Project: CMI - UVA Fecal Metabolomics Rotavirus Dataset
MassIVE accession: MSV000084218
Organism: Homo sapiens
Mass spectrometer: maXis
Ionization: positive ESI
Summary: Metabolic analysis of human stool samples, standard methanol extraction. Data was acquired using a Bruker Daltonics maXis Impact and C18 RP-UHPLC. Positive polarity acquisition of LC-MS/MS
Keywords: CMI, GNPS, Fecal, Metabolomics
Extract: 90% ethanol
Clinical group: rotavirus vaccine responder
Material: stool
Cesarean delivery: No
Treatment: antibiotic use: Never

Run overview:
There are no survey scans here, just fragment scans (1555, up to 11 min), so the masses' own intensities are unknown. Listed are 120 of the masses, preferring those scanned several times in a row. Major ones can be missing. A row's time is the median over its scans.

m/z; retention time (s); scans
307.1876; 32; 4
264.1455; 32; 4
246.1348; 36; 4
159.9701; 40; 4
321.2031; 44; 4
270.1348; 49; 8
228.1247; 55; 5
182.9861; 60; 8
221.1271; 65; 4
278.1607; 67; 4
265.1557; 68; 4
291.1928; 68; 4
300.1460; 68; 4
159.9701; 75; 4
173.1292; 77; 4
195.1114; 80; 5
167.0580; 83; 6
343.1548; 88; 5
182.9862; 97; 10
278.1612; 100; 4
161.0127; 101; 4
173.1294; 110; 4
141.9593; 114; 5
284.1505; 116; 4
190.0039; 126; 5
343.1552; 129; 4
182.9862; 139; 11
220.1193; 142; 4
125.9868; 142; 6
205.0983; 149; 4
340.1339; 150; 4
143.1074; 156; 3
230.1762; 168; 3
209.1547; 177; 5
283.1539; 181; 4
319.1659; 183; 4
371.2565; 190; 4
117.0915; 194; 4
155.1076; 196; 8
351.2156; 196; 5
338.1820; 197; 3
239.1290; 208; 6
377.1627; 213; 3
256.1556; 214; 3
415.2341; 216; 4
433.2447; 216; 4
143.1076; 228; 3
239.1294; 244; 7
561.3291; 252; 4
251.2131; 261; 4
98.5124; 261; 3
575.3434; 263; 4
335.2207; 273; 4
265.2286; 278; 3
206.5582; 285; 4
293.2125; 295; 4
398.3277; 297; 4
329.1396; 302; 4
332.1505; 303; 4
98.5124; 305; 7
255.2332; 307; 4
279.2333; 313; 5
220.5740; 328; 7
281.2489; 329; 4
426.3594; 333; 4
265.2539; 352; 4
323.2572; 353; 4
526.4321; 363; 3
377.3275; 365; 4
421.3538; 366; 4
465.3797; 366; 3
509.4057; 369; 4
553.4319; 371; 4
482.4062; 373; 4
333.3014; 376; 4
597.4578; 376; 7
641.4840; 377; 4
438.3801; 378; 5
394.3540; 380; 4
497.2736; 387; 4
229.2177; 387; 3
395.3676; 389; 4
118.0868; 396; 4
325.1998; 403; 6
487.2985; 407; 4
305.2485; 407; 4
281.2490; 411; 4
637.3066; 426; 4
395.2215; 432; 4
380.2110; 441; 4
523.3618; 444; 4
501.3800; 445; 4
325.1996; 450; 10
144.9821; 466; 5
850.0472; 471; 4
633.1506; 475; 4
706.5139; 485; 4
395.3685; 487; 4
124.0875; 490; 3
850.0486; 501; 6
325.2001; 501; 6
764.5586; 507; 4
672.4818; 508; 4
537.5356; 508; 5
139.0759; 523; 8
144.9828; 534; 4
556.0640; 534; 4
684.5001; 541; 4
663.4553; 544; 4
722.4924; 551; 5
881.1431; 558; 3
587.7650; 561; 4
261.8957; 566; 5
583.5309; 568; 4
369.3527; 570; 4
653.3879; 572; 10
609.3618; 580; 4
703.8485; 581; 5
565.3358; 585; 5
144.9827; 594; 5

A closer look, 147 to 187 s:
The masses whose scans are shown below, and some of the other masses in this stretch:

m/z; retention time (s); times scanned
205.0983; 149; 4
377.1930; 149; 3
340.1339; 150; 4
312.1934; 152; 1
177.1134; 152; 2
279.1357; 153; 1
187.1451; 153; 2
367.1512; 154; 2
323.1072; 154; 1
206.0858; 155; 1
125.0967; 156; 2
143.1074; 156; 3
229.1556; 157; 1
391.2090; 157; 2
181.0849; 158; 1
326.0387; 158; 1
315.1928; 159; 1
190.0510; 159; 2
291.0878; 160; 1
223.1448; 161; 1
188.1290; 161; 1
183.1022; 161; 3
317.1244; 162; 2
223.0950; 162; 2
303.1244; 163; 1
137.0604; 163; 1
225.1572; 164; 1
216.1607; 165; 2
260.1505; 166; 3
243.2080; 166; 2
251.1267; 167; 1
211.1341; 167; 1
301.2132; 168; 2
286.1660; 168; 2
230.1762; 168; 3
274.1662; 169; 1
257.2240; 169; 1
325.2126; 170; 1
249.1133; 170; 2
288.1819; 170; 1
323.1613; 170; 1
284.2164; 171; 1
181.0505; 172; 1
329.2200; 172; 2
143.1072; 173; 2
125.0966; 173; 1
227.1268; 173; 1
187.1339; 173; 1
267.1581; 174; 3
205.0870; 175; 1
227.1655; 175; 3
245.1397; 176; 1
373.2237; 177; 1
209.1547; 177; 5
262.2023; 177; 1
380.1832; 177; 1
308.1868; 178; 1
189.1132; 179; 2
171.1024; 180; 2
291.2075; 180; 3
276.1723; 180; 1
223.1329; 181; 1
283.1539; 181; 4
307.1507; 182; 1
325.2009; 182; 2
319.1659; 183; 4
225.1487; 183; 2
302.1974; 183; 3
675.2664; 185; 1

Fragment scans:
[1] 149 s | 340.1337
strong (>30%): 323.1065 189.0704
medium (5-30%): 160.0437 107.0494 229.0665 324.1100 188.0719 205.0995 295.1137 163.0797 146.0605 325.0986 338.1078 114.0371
Tentatively CC1(C)SC(CNC(=O)C(N)c2ccc(O)cc2)NC1C(=O)O (C15H21N3O4S, [M+H]+). (p = 0.69).
Fragment ions: m/z 107.0494 C7H7O+ | m/z 114.0371 C5H8NS+ | m/z 146.0605 C9H8NO+ | m/z 160.0437 C6H10NO2S+ | m/z 163.0797 C7H15O2S+ | m/z 188.0719 C11H10NO2+ | m/z 189.0704 C7H13N2O2S+ | m/z 323.1065 C15H19N2O4S+ (NH3 lost)
Chance of each structure for C15H21N3O4S [M+H]+: 69% CC1(C)SC(CNC(=O)C(N)c2ccc(O)cc2)NC1C(=O)O | 31% something else

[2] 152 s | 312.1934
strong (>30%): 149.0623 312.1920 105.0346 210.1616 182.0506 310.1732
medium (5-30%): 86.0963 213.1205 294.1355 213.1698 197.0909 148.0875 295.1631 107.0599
Composition C15H26N3O4+; not identified further. A better scan would help confirm this.

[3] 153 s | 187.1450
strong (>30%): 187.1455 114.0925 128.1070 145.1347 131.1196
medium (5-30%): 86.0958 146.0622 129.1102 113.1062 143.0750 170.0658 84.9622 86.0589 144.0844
C9H18N2O2, seen as [M+H]+; assigned to N-(5-acetamidopentyl)acetamide, CC(=O)NCCCCCNC(C)=O. A better scan would help confirm this. (p = 0.93).
Fragment ions: m/z 86.0958 C5H12N+ | m/z 114.0925 C6H12NO+ (piece *CCCCNC(C)=O) | m/z 128.1070 C7H14NO+ (piece *CCCCCNC(C)=O) | m/z 145.1347 C7H17N2O+ (C2H2O lost)
Chance of each structure for C9H18N2O2 [M+H]+: 93% N-(5-acetamidopentyl)acetamide, CC(=O)NCCCCCNC(C)=O | 7% something else

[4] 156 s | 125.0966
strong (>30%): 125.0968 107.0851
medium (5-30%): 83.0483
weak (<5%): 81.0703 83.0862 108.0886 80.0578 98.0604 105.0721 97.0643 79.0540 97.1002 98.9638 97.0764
Likely formula C8H12O ([M+H]+, ion C8H13O+). A better scan would help confirm this. (p = 0.82).
Fragment ions: m/z 79.0540 C6H7+ (C2H6O lost) | m/z 81.0703 C6H9+ (C2H4O lost) | m/z 83.0862 C6H11+ (C2H2O lost) | m/z 97.0643 C6H9O+ (C2H4 lost) | m/z 107.0851 C8H11+ (H2O lost) | m/z 125.0968 C8H13O+ (precursor)
Chance of each structure for C8H12O [M+H]+: 17% 3,6-dimethylcyclohex-3-en-1-one, CC1=CCC(C)C(=O)C1 | 16% 6-Methyl-3,5-heptadien-2-one, CC(=O)C=CC=C(C)C | 5% 4,6-dimethylcyclohex-3-en-1-one, CC1=CCC(=O)C(C)C1 | 3% 3,5,5-trimethyl-2-cyclopenten-1-one, CC1=CC(=O)C(C)(C)C1 | 59% something else

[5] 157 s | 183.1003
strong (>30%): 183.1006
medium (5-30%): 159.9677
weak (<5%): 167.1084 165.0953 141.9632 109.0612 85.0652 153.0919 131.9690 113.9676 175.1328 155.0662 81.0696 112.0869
Fragments with one fitting formula: 112.0869 C5H10N3+, 85.0652 C5H9O+, 81.0696 C6H9+.

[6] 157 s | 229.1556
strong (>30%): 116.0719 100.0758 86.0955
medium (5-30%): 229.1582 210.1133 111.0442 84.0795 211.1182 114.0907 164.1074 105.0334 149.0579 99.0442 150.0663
Likely formula C11H20N2O3 ([M+H]+, ion C11H21N2O3+). (p = 0.84).
Fragment ions: m/z 99.0442 C5H7O2+ | m/z 100.0758 C5H10NO+ | m/z 105.0334 C7H5O+ | m/z 111.0442 C6H7O2+ | m/z 116.0719 C5H10NO2+ | m/z 164.1074 C10H14NO+ | m/z 229.1582 C11H21N2O3+ (precursor)

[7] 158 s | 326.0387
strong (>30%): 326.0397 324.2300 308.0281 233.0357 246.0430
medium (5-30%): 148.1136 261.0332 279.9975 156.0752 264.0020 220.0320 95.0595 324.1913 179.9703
Best ion formula, uncertain: C11H12N5O3S2+.

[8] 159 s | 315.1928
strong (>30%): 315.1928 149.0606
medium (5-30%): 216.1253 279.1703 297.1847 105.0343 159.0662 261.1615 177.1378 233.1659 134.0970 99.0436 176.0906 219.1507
Best ion formula, uncertain: C15H27N2O5+. This spectrum alone may not be enough to confirm it. (p = 0.58).
Fragment ions: m/z 99.0436 C5H7O2+ | m/z 105.0343 C7H5O+ | m/z 134.0970 C9H12N+ | m/z 149.0606 C9H9O2+ | m/z 159.0662 C7H11O4+ | m/z 219.1507 C13H19N2O+ | m/z 233.1659 C14H21N2O+ | m/z 261.1615 C15H21N2O2+ (3 H2O lost) | m/z 315.1928 C15H27N2O5+ (precursor)

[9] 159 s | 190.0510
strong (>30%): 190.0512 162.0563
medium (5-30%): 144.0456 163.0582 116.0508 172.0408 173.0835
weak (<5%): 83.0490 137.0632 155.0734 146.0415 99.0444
Likely formula C10H7NO3 ([M+H]+, ion C10H8NO3+). A better scan would help confirm this. (p = 0.87).
Fragment ions: m/z 116.0508 C8H6N+ (C2H2O3 lost) | m/z 144.0456 C9H6NO+ (CH2O2 lost) | m/z 162.0563 C9H8NO2+ (CO lost) | m/z 172.0408 C10H6NO2+ (H2O lost) | m/z 190.0512 C10H8NO3+ (precursor)
Chance of each structure for C10H7NO3 [M+H]+: 17% 8-hydroxy-2-quinolinecarboxylic acid, O=C(O)c1ccc2cccc(O)c2n1 | 5% Kynurenic acid, O=C(O)c1cc(=O)c2ccccc2[nH]1 | 78% something else

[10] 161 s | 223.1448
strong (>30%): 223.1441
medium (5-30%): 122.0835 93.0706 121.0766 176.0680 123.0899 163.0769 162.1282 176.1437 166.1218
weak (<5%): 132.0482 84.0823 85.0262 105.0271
Composition C12H19N2O2+; not identified further.

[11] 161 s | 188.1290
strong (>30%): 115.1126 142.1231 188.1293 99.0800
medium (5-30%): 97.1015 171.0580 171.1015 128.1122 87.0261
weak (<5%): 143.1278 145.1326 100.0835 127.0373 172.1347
Likely formula C9H17NO3 ([M+H]+, ion C9H18NO3+). A better scan would help confirm this. (p = 0.78).
Fragment ions: m/z 97.1015 C7H13+ (C2H5NO3 lost) | m/z 99.0800 C6H11O+ (C3H7NO2 lost) | m/z 115.1126 C7H15O+ (C2H3NO2 lost) | m/z 142.1231 C8H16NO+ (CH2O2 lost) | m/z 171.1015 C9H15O3+ (NH3 lost) | m/z 188.1293 C9H18NO3+ (precursor)

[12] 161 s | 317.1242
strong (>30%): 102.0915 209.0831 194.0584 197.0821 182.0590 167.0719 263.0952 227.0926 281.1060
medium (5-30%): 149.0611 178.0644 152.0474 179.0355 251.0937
Best ion formula, uncertain: C14H21O8+. May be an in-source fragment. (p = 0.90).
Fragment ions: m/z 149.0611 C9H9O2+ | m/z 152.0474 C8H8O3+• | m/z 167.0719 C9H11O3+ | m/z 182.0590 C9H10O4+• | m/z 194.0584 C10H10O4+• | m/z 197.0821 C10H13O4+ | m/z 227.0926 C11H15O5+ (C3H6O3 lost)

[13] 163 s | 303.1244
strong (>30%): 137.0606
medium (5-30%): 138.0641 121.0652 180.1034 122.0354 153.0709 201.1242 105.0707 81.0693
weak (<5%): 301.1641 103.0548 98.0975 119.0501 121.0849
Likely formula C17H18O5 ([M+H]+, ion C17H19O5+). (p = 0.86).
Fragment ions: m/z 81.0693 C6H9+ | m/z 103.0548 C8H7+ | m/z 105.0707 C8H9+ | m/z 121.0652 C8H9O+ | m/z 137.0606 C8H9O2+ | m/z 153.0709 C12H9+

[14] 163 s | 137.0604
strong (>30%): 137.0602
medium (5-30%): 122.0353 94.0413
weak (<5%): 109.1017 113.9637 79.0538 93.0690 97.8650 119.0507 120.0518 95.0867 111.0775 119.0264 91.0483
Composition C8H9O2+; not identified further.

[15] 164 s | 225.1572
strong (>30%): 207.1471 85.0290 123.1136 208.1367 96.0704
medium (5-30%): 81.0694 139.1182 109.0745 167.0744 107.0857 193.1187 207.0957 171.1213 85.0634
Mass differences fit H2O to 207.1471.

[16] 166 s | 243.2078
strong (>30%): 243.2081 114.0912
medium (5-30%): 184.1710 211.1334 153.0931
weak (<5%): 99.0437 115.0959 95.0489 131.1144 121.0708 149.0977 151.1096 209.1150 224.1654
Best ion formula, uncertain: C13H27N2O2+. (p = 0.85).
Fragment ions: m/z 95.0489 C6H7O+ | m/z 99.0437 C5H7O2+ | m/z 114.0912 C6H12NO+ | m/z 184.1710 C11H22NO+ (C2H5NO lost) | m/z 243.2081 C13H27N2O2+ (precursor)

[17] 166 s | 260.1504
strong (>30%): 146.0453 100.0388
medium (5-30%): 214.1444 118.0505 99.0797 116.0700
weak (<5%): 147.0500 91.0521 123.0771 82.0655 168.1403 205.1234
Best ion formula, uncertain: C12H22NO5+. A better scan would help confirm this. (p = 0.87).
Fragment ions: m/z 100.0388 C4H6NO2+ | m/z 118.0505 C4H8NO3+ | m/z 146.0453 C5H8NO4+ | m/z 214.1444 C11H20NO3+ (CH2O2 lost)

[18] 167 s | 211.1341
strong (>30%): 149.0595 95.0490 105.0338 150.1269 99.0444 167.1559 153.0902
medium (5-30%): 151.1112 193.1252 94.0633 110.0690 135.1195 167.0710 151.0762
Fragments with one fitting formula: 151.0762 C9H11O2+, 99.0444 C5H7O2+.

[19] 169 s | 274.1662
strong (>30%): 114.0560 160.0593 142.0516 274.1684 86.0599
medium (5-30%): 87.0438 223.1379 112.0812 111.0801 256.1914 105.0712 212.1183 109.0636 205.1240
Best ion formula, uncertain: C13H24NO5+.

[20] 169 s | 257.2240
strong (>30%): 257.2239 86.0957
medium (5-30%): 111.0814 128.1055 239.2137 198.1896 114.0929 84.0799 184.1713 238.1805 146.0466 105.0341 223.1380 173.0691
Best ion formula, uncertain: C14H29N2O2+.

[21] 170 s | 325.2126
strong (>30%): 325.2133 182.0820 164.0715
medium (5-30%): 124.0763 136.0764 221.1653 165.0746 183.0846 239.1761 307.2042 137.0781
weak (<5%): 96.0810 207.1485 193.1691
Likely formula C17H28N2O4 ([M+H]+, ion C17H29N2O4+). A better scan would help confirm this. (p = 0.71).
Fragment ions: m/z 96.0810 C6H10N+ | m/z 124.0763 C7H10NO+ | m/z 136.0764 C8H10NO+ | m/z 164.0715 C9H10NO2+ | m/z 182.0820 C9H12NO3+ | m/z 221.1653 C13H21N2O+ | m/z 239.1761 C13H23N2O2+ (C4H6O2 lost) | m/z 325.2133 C17H29N2O4+ (precursor)

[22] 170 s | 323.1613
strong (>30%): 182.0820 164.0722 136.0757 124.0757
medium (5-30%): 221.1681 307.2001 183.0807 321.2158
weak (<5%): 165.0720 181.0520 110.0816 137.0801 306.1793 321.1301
Best ion formula, uncertain: C16H23N2O5+. A better scan would help confirm this. (p = 0.84).
Fragment ions: m/z 124.0757 C7H10NO+ | m/z 136.0757 C8H10NO+ | m/z 164.0722 C9H10NO2+ | m/z 182.0820 C9H12NO3+ | m/z 183.0807 C13H11O+

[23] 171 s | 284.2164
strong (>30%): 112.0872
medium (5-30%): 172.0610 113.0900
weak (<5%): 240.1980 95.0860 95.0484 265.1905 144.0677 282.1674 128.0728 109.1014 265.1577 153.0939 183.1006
Fragments with one fitting formula: 112.0872 C5H10N3+. Formula candidates: C15H30N3S+, score 0.11.

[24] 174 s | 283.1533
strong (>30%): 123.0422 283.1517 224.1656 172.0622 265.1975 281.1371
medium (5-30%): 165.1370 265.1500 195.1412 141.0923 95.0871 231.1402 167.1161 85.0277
No confident match or formula.

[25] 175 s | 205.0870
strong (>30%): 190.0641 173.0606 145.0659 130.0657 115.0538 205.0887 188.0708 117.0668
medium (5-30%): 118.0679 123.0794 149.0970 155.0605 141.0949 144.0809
Mass differences fit CH4O to 173.0606, C2H4O2 to 145.0659. Fragments with one fitting formula: 149.0970 C10H13O+, 144.0809 C10H10N+, 130.0657 C9H8N+. Often a marker: 130.0657 (indole methylene); isomers are possible.

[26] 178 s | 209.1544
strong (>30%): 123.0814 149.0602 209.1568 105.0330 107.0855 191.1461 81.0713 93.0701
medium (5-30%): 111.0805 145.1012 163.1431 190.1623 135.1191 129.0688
Fragments with one fitting formula: 123.0814 C8H11O+, 111.0805 C7H11O+, 107.0855 C8H11+, 93.0701 C7H9+.

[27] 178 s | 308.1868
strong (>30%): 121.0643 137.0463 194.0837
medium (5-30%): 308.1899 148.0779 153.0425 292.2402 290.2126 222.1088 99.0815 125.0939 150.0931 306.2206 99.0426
Likely formula C17H25NO4 ([M+H]+, ion C17H26NO4+).

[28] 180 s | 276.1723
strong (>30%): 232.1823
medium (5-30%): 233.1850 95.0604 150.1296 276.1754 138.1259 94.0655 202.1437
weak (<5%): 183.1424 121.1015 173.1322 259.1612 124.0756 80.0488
Likely formula C15H21N3O2 ([M+H]+, ion C15H22N3O2+). A better scan would help confirm this. (p = 0.73).
Fragment ions: m/z 94.0655 C6H8N+ | m/z 95.0604 C5H7N2+ | m/z 121.1015 C9H13+ | m/z 173.1322 C13H17+ | m/z 232.1823 C14H22N3+ (CO2 lost)

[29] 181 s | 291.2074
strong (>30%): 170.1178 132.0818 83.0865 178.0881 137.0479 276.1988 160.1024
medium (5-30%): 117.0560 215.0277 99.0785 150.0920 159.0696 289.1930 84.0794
Best ion formula, uncertain: C17H27N2O2+. A better scan would help confirm this.

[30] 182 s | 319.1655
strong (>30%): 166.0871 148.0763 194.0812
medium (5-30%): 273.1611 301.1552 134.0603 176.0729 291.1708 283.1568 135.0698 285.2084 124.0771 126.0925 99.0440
Likely formula C17H22N2O4 ([M+H]+, ion C17H23N2O4+). (p = 0.84).
Fragment ions: m/z 99.0440 C5H7O2+ | m/z 124.0771 C7H10NO+ | m/z 126.0925 C7H12NO+ | m/z 134.0603 C8H8NO+ | m/z 148.0763 C9H10NO+ | m/z 166.0871 C9H12NO2+ | m/z 194.0812 C10H12NO3+ | m/z 273.1611 C16H21N2O2+ (CH2O2 lost) | m/z 291.1708 C16H23N2O3+ (CO lost) | m/z 301.1552 C17H21N2O3+ (H2O lost)

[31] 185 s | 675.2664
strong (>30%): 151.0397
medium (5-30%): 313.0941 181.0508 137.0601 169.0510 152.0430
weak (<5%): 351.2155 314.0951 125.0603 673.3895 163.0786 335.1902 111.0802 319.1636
Tentatively COc1cc(CC(CO)C(CO)Cc2ccc(OC3OC(COC(=O)c4ccc(O)c(OC)c4)C(O)C(O)C3O)c(OC)c2)ccc1O or a related isomer (C34H42O14, [M+H]+). (p = 0.52). Likely class: Lignan glycosides.
Fragment ions: m/z 137.0601 C8H9O2+ | m/z 151.0397 C8H7O3+ | m/z 169.0510 C8H9O4+ | m/z 181.0508 C9H9O4+ | m/z 313.0941 C14H17O8+
Chance of each structure for C34H42O14 [M+H]+: 41% COc1cc(CC(CO)C(CO)Cc2ccc(OC3OC(COC(=O)c4ccc(O)c(OC)c4)C(O)C(O)C3O)c(OC)c2)ccc1O | 59% something else

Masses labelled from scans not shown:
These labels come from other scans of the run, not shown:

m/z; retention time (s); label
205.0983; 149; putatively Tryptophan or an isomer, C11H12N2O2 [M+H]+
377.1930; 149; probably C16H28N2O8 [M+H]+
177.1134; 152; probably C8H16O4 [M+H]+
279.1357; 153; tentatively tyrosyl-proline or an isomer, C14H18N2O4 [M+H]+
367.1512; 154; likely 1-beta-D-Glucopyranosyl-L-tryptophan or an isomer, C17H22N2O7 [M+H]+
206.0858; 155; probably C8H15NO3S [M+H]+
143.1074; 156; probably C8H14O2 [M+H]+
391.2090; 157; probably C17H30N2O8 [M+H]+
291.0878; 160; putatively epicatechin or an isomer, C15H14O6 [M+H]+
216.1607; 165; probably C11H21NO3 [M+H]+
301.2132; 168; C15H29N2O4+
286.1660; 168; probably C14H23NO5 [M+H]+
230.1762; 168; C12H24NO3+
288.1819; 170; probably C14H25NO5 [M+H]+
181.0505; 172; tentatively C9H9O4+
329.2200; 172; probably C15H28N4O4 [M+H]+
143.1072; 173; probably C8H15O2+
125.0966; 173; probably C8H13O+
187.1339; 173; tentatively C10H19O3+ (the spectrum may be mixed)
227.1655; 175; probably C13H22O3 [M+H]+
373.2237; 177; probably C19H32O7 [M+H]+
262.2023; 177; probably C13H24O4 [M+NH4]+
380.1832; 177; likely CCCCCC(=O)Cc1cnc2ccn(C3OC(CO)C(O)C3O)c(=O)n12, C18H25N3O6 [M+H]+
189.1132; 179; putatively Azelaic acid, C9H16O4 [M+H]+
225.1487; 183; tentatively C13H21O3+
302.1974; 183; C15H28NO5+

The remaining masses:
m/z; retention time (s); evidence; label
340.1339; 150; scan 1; tentatively CC1(C)SC(CNC(=O)C(N)c2ccc(O)cc2)NC1C(=O)O, C15H21N3O4S [M+H]+
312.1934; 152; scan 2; probably C15H26N3O4+
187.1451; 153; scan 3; likely N-(5-acetamidopentyl)acetamide, C9H18N2O2 [M+H]+
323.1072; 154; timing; probably [M+H-NH3]+ of the molecule that gives 340.1339 (tentatively CC1(C)SC(CNC(=O)C(N)c2ccc(O)cc2)NC1C(=O)O)
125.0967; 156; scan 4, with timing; probably [M+H-H2O]+ of the molecule that gives 143.1074 (C8H14O2)
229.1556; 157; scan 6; probably C11H20N2O3 [M+H]+
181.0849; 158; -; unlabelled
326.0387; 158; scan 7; tentatively C11H12N5O3S2+
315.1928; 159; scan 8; tentatively C15H27N2O5+
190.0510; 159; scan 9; probably C10H7NO3 [M+H]+
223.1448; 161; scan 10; probably C12H19N2O2+
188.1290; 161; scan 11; probably C9H17NO3 [M+H]+
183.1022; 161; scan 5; unlabelled
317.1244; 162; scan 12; tentatively C14H21O8+
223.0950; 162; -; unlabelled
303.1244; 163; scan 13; probably C17H18O5 [M+H]+
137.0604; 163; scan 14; probably C8H9O2+
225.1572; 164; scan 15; unlabelled
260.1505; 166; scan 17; tentatively C12H22NO5+
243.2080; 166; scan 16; tentatively C13H27N2O2+
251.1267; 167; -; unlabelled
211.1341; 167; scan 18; unlabelled
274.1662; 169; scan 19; tentatively C13H24NO5+
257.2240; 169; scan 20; tentatively C14H29N2O2+
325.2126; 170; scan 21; probably C17H28N2O4 [M+H]+
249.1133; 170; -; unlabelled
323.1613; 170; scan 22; tentatively C16H23N2O5+
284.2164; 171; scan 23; unlabelled
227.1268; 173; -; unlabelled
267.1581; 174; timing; probably [M+Na]+ of the molecule that gives 262.2023 (C13H24O4)
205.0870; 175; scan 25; unlabelled
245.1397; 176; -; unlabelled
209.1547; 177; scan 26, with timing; probably [M+H-H2O]+ of the molecule that gives 227.1655 (C13H22O3)
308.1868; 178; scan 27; probably C17H25NO4 [M+H]+
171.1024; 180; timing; probably [M+H-H2O]+ of the molecule that gives 189.1132 (putatively Azelaic acid)
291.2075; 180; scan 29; tentatively C17H27N2O2+
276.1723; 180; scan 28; probably C15H21N3O2 [M+H]+
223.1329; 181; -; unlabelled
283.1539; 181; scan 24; unlabelled
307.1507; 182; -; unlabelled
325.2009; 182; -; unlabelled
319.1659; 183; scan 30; probably C17H22N2O4 [M+H]+
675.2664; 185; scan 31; tentatively COc1cc(CC(CO)C(CO)Cc2ccc(OC3OC(COC(=O)c4ccc(O)c(OC)c4)C(O)C(O)C3O)c(OC)c2)ccc1O or an isomer, C34H42O14 [M+H]+

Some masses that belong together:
- At 150 s, 2 masses probably come from one molecule, tentatively CC1(C)SC(CNC(=O)C(N)c2ccc(O)cc2)NC1C(=O)O (C15H21N3O4S): 340.1339 [M+H]+ and 323.1072 [M+H-NH3]+.
- At 156 s, 2 masses probably come from one molecule, C8H14O2: 143.1074 [M+H]+ and 125.0967 [M+H-H2O]+.
- At 175 s, 2 masses probably come from one molecule, C13H22O3: 227.1655 [M+H]+ and 209.1547 [M+H-H2O]+.
- At 177 s, 2 masses probably come from one molecule, C13H24O4: 262.2023 [M+NH4]+ and 267.1581 [M+Na]+.
- At 179 s, 2 masses probably come from one molecule, putatively Azelaic acid (C9H16O4): 189.1132 [M+H]+ and 171.1024 [M+H-H2O]+.